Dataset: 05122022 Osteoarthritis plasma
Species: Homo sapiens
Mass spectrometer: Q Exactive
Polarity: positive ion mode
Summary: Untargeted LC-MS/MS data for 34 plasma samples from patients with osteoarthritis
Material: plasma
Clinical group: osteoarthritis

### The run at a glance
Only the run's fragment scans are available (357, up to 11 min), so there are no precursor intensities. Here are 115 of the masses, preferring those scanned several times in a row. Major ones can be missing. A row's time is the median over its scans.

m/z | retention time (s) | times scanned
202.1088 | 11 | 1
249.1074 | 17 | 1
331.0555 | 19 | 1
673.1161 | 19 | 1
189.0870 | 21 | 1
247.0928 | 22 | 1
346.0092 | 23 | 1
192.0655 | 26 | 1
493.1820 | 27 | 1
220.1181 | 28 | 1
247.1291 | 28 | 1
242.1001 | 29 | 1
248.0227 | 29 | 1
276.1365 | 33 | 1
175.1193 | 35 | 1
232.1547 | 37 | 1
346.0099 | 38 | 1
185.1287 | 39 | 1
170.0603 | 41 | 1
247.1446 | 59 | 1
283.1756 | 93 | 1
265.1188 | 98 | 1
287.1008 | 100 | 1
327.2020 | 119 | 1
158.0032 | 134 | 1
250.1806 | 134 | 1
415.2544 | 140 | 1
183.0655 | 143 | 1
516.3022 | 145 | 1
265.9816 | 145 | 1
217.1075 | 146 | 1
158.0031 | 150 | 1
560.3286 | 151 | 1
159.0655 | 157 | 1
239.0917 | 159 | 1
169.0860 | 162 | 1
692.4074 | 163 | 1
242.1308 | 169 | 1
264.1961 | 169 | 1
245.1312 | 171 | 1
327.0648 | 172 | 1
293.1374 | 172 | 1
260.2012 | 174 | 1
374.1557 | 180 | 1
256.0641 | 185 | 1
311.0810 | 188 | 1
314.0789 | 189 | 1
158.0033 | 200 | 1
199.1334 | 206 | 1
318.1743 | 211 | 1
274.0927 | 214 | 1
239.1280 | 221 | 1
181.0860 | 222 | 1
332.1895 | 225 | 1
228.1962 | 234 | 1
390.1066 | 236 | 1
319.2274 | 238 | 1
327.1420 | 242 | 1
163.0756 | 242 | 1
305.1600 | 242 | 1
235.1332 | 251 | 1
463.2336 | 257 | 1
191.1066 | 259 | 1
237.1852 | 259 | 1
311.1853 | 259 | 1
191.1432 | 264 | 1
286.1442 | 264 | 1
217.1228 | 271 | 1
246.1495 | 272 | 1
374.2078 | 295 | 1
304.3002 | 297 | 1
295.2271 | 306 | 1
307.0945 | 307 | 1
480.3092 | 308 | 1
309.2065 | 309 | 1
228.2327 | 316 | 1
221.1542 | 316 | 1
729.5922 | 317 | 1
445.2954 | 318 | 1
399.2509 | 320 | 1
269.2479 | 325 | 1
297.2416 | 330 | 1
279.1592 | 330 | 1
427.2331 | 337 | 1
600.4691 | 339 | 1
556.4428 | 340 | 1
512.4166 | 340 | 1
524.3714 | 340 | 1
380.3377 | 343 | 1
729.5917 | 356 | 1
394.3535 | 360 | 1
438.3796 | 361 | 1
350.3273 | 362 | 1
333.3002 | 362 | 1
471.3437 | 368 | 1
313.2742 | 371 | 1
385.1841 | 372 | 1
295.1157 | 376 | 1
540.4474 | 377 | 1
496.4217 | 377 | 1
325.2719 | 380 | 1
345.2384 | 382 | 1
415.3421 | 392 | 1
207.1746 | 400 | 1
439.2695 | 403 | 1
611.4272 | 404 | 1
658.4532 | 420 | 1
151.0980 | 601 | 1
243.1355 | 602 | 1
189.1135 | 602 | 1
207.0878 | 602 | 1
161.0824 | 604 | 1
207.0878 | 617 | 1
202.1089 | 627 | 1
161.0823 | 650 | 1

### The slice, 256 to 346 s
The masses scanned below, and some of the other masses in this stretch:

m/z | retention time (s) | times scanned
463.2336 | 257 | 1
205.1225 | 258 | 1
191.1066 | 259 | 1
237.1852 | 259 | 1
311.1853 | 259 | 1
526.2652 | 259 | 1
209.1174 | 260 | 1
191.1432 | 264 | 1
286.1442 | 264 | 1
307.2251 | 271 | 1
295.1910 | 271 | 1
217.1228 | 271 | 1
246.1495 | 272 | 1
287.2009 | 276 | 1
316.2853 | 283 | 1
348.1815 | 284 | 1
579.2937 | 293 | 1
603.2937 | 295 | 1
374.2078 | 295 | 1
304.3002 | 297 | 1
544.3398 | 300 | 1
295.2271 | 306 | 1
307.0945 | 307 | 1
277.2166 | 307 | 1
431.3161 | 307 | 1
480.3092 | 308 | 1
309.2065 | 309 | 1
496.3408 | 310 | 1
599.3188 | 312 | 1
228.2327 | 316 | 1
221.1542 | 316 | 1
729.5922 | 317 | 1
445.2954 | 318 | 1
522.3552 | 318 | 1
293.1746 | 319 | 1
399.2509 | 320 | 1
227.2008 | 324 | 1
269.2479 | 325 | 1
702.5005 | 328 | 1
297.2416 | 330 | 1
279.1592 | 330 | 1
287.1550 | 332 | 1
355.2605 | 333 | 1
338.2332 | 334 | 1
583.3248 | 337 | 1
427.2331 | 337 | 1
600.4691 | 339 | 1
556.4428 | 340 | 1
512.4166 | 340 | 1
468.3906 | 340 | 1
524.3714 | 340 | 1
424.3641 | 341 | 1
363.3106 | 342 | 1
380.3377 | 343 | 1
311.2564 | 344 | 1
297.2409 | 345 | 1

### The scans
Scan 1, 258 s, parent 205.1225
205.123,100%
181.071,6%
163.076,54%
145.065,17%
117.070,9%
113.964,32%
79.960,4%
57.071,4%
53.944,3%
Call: Tentative composition C13H17O2+.
Annotated peaks:
  57.071 = C4H9+
  117.070 = C9H9+ (C4H8O2 lost)
  145.065 = C10H9O+ (C3H8O lost)
  163.076 = C10H11O2+ (C3H6 lost)
  205.123 = C13H17O2+ (precursor)

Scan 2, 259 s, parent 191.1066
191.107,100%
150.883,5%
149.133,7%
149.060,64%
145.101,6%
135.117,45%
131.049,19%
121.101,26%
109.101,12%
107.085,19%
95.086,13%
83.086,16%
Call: Likely formula C12H14O2 ([M+H]+, ion C12H15O2+).
Annotated peaks:
  83.086 = C6H11+
  95.086 = C7H11+ (C5H4O2 lost)
  107.085 = C8H11+ (C4H4O2 lost)
  109.101 = C8H13+ (C4H2O2 lost)
  121.101 = C9H13+ (C3H2O2 lost)
  131.049 = C9H7O+ (C3H8O lost)
  135.117 = C10H15+ (C2O2 lost)
  145.101 = C11H13+ (CH2O2 lost)
  149.060 = C9H9O2+ (C3H6 lost)
  191.107 = C12H15O2+ (precursor)

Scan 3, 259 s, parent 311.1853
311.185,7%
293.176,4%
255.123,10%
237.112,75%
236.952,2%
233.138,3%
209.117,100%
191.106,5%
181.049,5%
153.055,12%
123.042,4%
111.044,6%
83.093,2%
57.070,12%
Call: Likely formula C17H26O5 ([M+H]+, ion C17H27O5+).
Annotated peaks:
  57.070 = C4H9+
  111.044 = C6H7O2+
  153.055 = C8H9O3+
  181.049 = C9H9O4+
  191.106 = C12H15O2+
  209.117 = C12H17O3+
  237.112 = C13H17O4+ (C4H10O lost)
  255.123 = C13H19O5+ (C4H8 lost)
  311.185 = C17H27O5+ (precursor)

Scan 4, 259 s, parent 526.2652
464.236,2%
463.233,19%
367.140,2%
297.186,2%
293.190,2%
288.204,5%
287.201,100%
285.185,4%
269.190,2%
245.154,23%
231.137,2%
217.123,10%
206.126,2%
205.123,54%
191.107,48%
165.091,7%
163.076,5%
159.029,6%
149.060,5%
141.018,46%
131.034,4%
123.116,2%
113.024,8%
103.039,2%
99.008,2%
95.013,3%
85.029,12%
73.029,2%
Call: Likely formula C26H36O10 ([M+NH4]+, ion C26H40NO10+). Likely class: Prenol lipids.
Annotated peaks:
  85.029 = C4H5O2+
  113.024 = C5H5O3+
  131.034 = C5H7O4+
  141.018 = C6H5O4+
  149.060 = C9H9O2+
  159.029 = C6H7O5+
  163.076 = C10H11O2+
  165.091 = C10H13O2+
  191.107 = C12H15O2+
  205.123 = C13H17O2+
  217.123 = C14H17O2+
  245.154 = C16H21O2+
  287.201 = C19H27O2+
  463.233 = C25H35O8+ (CH5NO2 lost)

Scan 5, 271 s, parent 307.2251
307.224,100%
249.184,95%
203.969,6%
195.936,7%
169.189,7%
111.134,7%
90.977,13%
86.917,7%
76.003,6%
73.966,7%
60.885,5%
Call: Tentative composition C17H32NaO3+. This scan alone may not settle the call.
Annotated peaks:
  249.184 = C14H26NaO2+ (C3H6O lost)
  307.224 = C17H32NaO3+ (precursor)
Structure candidates for C17H32O3 [M+Na]+, most likely first:
  2-tetradecyloxirane-2-carboxylic acid, CCCCCCCCCCCCCCC1(C(=O)O)CO1, p=17%
  other, p=83%

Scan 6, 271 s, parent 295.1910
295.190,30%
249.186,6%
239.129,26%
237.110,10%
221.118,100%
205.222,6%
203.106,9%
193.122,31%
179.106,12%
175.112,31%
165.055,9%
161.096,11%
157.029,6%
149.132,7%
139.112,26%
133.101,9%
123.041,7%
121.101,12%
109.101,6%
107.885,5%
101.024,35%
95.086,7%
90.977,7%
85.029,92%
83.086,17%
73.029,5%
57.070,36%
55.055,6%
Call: Likely formula C17H26O4 ([M+H]+, ion C17H27O4+).
Annotated peaks:
  55.055 = C4H7+
  57.070 = C4H9+
  73.029 = C3H5O2+
  83.086 = C6H11+
  85.029 = C4H5O2+
  95.086 = C7H11+
  101.024 = C4H5O3+
  109.101 = C8H13+
  121.101 = C9H13+
  133.101 = C10H13+
  139.112 = C9H15O+
  149.132 = C11H17+
  161.096 = C11H13O+
  165.055 = C9H9O3+
  175.112 = C12H15O+
  179.106 = C11H15O2+
  193.122 = C12H17O2+
  221.118 = C13H17O3+ (C4H10O lost)
  239.129 = C13H19O4+ (C4H8 lost)
  249.186 = C16H25O2+ (CH2O2 lost)
  295.190 = C17H27O4+ (precursor)

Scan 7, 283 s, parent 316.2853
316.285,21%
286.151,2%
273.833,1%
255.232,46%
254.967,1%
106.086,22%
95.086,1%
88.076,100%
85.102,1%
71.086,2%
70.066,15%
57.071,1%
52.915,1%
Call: Likely N,N-bis(2-hydroxyethyl)tetradecanamide, CCCCCCCCCCCCCC(=O)N(CCO)CCO or a close isomer (C18H37NO3, [M+H]+).
Annotated peaks:
  70.066 = C4H8N+
  88.076 = C4H10NO+
  106.086 = C4H12NO2+
  255.232 = C16H31O2+ (C2H7NO lost)
  316.285 = C18H38NO3+ (precursor)

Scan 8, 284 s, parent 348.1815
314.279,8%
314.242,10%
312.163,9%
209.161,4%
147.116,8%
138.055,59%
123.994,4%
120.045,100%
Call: By mass alone: 138.055 C7H8NO2+. Formula candidates: C19H26NO5+ 0.33.

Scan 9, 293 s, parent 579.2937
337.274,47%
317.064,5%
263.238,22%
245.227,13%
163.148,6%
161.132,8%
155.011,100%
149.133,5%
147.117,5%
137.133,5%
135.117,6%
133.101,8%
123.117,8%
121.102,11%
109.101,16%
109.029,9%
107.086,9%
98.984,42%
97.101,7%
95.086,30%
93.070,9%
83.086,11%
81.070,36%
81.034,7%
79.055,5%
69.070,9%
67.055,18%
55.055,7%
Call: Tentative composition C27H48O11P+. Likely class: Glycerophospholipids.
Annotated peaks:
  55.055 = C4H7+
  67.055 = C5H7+
  69.070 = C5H9+
  79.055 = C6H7+
  81.034 = C5H5O+
  81.070 = C6H9+
  83.086 = C6H11+
  93.070 = C7H9+
  95.086 = C7H11+
  97.101 = C7H13+
  98.984 = H4O4P+
  107.086 = C8H11+
  109.029 = C6H5O2+
  109.101 = C8H13+
  121.102 = C9H13+
  123.117 = C9H15+
  133.101 = C10H13+
  135.117 = C10H15+
  137.133 = C10H17+
  147.117 = C11H15+
  149.133 = C11H17+
  155.011 = C3H8O5P+
  161.132 = C12H17+
  163.148 = C12H19+
  245.227 = C18H29+
  317.064 = C9H18O10P+
  337.274 = C21H37O3+

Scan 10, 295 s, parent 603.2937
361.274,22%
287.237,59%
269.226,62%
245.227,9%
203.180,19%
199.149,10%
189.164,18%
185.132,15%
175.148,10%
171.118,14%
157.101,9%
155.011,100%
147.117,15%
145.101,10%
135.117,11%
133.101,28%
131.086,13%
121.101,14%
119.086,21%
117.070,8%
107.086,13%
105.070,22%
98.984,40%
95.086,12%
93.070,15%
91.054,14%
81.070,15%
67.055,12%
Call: Tentative composition C29H48O11P+.
Annotated peaks:
  67.055 = C5H7+
  81.070 = C6H9+
  91.054 = C7H7+
  93.070 = C7H9+
  95.086 = C7H11+
  98.984 = H4O4P+
  105.070 = C8H9+
  107.086 = C8H11+
  117.070 = C9H9+
  119.086 = C9H11+
  121.101 = C9H13+
  131.086 = C10H11+
  133.101 = C10H13+
  135.117 = C10H15+
  145.101 = C11H13+
  147.117 = C11H15+
  155.011 = C3H8O5P+
  157.101 = C12H13+
  171.118 = C13H15+
  175.148 = C13H19+
  185.132 = C14H17+
  189.164 = C14H21+
  199.149 = C15H19+
  203.180 = C15H23+
  245.227 = C18H29+
  269.226 = C20H29+
  287.237 = C20H31O+
  361.274 = C23H37O3+

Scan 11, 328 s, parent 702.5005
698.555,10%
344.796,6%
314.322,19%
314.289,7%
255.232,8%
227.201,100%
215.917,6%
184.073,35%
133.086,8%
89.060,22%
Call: By mass alone: 133.086 C6H13O3+, 89.060 C4H9O2+.

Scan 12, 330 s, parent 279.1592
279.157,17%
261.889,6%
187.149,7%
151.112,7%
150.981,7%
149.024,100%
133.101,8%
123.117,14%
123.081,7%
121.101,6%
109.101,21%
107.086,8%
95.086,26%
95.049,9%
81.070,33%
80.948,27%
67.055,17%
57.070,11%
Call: Tentatively Dibutyl phthalate, CCCCOC(=O)c1ccccc1C(=O)OCCCC or a related isomer (C16H22O4, [M+H]+). Likely class: Benzene and substituted derivatives.
Annotated peaks:
  57.070 = C4H9+
  67.055 = C5H7+
  81.070 = C6H9+
  95.049 = C6H7O+
  95.086 = C7H11+
  107.086 = C8H11+
  109.101 = C8H13+
  121.101 = C9H13+
  123.081 = C8H11O+
  123.117 = C9H15+
  133.101 = C10H13+
  149.024 = C8H5O3+
  151.112 = C10H15O+
  187.149 = C14H19+ (C2H4O4 lost)
  279.157 = C16H23O4+ (precursor)

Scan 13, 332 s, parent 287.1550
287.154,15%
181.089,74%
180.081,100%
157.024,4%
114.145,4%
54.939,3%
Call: Likely formula C20H18N2 ([M+H]+, ion C20H19N2+).
Annotated peaks:
  180.081 = C13H10N+
  181.089 = C13H11N+•
  287.154 = C20H19N2+ (precursor)

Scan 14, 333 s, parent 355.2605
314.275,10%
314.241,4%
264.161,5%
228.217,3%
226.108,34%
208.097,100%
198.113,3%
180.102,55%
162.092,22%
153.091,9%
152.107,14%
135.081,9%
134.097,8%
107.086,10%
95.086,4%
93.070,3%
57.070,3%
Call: Likely formula C19H31NO4 ([M+NH4]+, ion C19H35N2O4+).
Annotated peaks:
  95.086 = C7H11+
  107.086 = C8H11+
  134.097 = C9H12N+
  135.081 = C9H11O+
  152.107 = C9H14NO+
  153.091 = C9H13O2+
  162.092 = C10H12NO+
  180.102 = C10H14NO2+
  226.108 = C11H16NO4+

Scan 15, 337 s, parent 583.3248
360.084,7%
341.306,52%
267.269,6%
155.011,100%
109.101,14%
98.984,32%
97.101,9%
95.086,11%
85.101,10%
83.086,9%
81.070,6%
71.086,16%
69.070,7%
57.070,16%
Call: Probably LPI 18:0, C27H53O12P, as [M+H-H2O]+.
Annotated peaks:
  57.070 = C4H9+
  69.070 = C5H9+
  71.086 = C5H11+
  81.070 = C6H9+
  83.086 = C6H11+
  85.101 = C6H13+
  95.086 = C7H11+
  97.101 = C7H13+
  98.984 = H4O4P+
  109.101 = C8H13+
  155.011 = C3H8O5P+
  267.269 = C18H35O+
  341.306 = C21H41O3+

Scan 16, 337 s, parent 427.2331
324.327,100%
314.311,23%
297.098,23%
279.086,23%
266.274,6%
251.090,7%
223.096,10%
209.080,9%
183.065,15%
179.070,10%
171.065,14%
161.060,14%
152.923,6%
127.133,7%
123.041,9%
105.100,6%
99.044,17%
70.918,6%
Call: By mass alone: 171.065 C8H11O4+, 99.044 C5H7O2+.

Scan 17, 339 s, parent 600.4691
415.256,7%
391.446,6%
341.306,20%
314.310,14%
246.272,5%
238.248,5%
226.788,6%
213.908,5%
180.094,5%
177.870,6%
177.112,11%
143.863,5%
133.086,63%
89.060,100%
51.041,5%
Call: Likely Polidocanol, CCCCCCCCCCCCOCCOCCOCCOCCOCCOCCOCCOCCOCCO or a close isomer (C30H62O10, [M+NH4]+). This scan alone may not settle the call.
Annotated peaks:
  89.060 = C4H9O2+
  133.086 = C6H13O3+
  177.112 = C8H17O4+

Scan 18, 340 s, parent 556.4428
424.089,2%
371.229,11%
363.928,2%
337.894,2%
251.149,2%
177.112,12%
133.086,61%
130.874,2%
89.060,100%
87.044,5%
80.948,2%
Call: Likely Octaethylene glycol monododecyl ether, CCCCCCCCCCCCOCCOCCOCCOCCOCCOCCOCCOCCO or a close isomer (C28H58O9, [M+NH4]+). Likely class: Organooxygen compounds.
Annotated peaks:
  87.044 = C4H7O2+
  89.060 = C4H9O2+
  133.086 = C6H13O3+
  177.112 = C8H17O4+

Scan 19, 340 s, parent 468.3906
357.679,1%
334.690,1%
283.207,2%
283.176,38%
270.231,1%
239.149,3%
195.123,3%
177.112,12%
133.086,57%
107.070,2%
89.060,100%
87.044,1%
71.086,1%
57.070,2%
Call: Likely formula C24H50O7 ([M+NH4]+, ion C24H54NO7+). Likely class: Organooxygen compounds.
Annotated peaks:
  283.176 = C12H27O7+
Structure candidates for C24H50O7 [M+NH4]+, most likely first:
  Hexaethylene glycol monododecyl ether, CCCCCCCCCCCCOCCOCCOCCOCCOCCOCCO, p=38%
  CCCCCCCCCCC(C)OCCOCCOCCOCCOCCOCCO (in silico), p=5%
  other, p=57%

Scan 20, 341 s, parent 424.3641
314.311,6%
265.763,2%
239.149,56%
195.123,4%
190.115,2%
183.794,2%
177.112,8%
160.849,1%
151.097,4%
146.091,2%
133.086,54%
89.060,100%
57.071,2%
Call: Likely Laureth-5, CCCCCCCCCCCCOCCOCCOCCOCCOCCO or a close isomer (C22H46O6, [M+NH4]+). Likely class: Organooxygen compounds.
Annotated peaks:
  151.097 = C6H15O4+
  239.149 = C10H23O6+
Structure candidates for C22H46O6 [M+NH4]+, most likely first:
  Laureth-5, CCCCCCCCCCCCOCCOCCOCCOCCOCCO, p=49%
  CCCCCCCCCCC(C)OCCOCCOCCOCCOCCO, p=17%
  CCCCCCCCCC(CC)OCCOCCOCCOCCOCCO, p=9%
  CCCCCCCC(CCCC)OCCOCCOCCOCCOCCO, p=4%
  other, p=21%

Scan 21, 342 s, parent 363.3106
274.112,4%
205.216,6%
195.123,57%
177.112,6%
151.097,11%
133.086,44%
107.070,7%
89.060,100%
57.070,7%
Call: Tentatively 3,6,9,12-Tetraoxatetracosan-1-ol, CCCCCCCCCCCCOCCOCCOCCOCCO or a related isomer (C20H42O5, [M+H]+). Likely class: Organooxygen compounds.
Annotated peaks:
  57.070 = C4H9+
  107.070 = C4H11O3+
  151.097 = C6H15O4+
  195.123 = C8H19O5+

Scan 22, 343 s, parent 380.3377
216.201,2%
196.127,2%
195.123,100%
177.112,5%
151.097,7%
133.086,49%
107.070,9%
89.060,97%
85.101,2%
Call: Appears at about the same time as scan 21, and together they fit one molecule, C20H42O5, as [M+H]+ there and [M+NH4]+ here. Tentatively 3,6,9,12-Tetraoxatetracosan-1-ol, CCCCCCCCCCCCOCCOCCOCCOCCO or a related isomer (C20H42O5, [M+NH4]+). Likely class: Organooxygen compounds.
Annotated peaks:
  107.070 = C4H11O3+
  151.097 = C6H15O4+
  195.123 = C8H19O5+

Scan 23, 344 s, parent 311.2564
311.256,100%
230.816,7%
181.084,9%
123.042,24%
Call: A weak lead: MG O-14:0, C17H36O3, [M+Na]+.

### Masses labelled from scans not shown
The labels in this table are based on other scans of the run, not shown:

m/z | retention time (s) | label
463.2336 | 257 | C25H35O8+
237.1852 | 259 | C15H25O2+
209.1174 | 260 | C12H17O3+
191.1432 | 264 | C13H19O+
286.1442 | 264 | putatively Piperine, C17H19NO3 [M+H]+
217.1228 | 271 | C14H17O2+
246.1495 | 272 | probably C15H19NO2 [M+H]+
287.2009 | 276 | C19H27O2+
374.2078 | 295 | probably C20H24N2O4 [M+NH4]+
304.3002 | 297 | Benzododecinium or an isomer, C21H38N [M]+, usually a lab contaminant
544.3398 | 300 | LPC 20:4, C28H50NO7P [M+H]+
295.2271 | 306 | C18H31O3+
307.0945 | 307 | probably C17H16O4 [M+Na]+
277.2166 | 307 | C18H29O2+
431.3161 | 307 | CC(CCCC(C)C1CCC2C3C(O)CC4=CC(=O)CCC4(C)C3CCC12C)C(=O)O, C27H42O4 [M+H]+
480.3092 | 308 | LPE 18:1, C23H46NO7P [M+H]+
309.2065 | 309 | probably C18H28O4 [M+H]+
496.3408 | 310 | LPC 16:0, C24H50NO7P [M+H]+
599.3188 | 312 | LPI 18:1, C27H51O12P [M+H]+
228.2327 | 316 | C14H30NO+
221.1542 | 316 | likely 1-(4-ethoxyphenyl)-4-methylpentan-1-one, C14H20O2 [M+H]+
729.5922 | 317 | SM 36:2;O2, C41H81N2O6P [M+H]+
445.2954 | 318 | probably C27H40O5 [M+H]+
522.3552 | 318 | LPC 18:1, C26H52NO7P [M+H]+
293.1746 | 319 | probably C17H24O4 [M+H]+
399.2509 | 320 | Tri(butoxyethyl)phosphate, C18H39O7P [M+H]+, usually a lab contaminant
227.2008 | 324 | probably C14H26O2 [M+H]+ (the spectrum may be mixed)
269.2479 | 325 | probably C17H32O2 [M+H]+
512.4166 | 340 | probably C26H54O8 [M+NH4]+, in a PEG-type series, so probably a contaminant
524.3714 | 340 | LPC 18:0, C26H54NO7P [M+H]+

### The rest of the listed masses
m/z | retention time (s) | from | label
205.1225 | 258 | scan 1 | tentatively C13H17O2+
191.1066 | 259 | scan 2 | probably C12H14O2 [M+H]+
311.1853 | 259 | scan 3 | probably C17H26O5 [M+H]+
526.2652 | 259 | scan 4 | probably C26H36O10 [M+NH4]+
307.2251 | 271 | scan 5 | tentatively C17H32NaO3+
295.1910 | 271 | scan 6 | probably C17H26O4 [M+H]+
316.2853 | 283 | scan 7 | likely N,N-bis(2-hydroxyethyl)tetradecanamide or an isomer, C18H37NO3 [M+H]+, usually a lab contaminant
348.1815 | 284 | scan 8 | no label
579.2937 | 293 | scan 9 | tentatively C27H48O11P+
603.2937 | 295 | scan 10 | tentatively C29H48O11P+
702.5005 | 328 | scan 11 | no label
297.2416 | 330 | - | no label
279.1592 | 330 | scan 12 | tentatively Dibutyl phthalate or an isomer, C16H22O4 [M+H]+, usually a lab contaminant
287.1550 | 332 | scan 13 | probably C20H18N2 [M+H]+
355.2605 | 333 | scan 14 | probably C19H31NO4 [M+NH4]+
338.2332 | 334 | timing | probably [M+H]+ of the molecule that gives 355.2605 (C19H31NO4)
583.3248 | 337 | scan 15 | likely LPI 18:0, C27H53O12P [M+H-H2O]+
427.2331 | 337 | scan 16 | no label
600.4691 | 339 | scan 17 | likely Polidocanol or an isomer, C30H62O10 [M+NH4]+, usually a lab contaminant
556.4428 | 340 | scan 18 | likely Octaethylene glycol monododecyl ether or an isomer, C28H58O9 [M+NH4]+, usually a lab contaminant
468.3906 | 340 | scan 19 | probably C24H50O7 [M+NH4]+, in a PEG-type series, so probably a contaminant
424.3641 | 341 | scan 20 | likely Laureth-5 or an isomer, C22H46O6 [M+NH4]+, usually a lab contaminant
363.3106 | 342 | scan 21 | tentatively 3,6,9,12-Tetraoxatetracosan-1-ol or an isomer, C20H42O5 [M+H]+, usually a lab contaminant
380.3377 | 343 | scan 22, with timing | probably [M+NH4]+ of the molecule that gives 363.3106 (tentatively 3,6,9,12-Tetraoxatetracosan-1-ol or an isomer), usually a lab contaminant
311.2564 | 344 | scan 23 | tentatively MG O-14:0, C17H36O3 [M+Na]+
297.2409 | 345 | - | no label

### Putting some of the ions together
- At 333 s, 2 masses probably come from one molecule, C19H31NO4: 355.2605 [M+NH4]+ and 338.2332 [M+H]+.
- At 342 s, 2 masses probably come from one molecule, tentatively 3,6,9,12-Tetraoxatetracosan-1-ol or an isomer (C20H42O5), usually a lab contaminant: 363.3106 [M+H]+ and 380.3377 [M+NH4]+.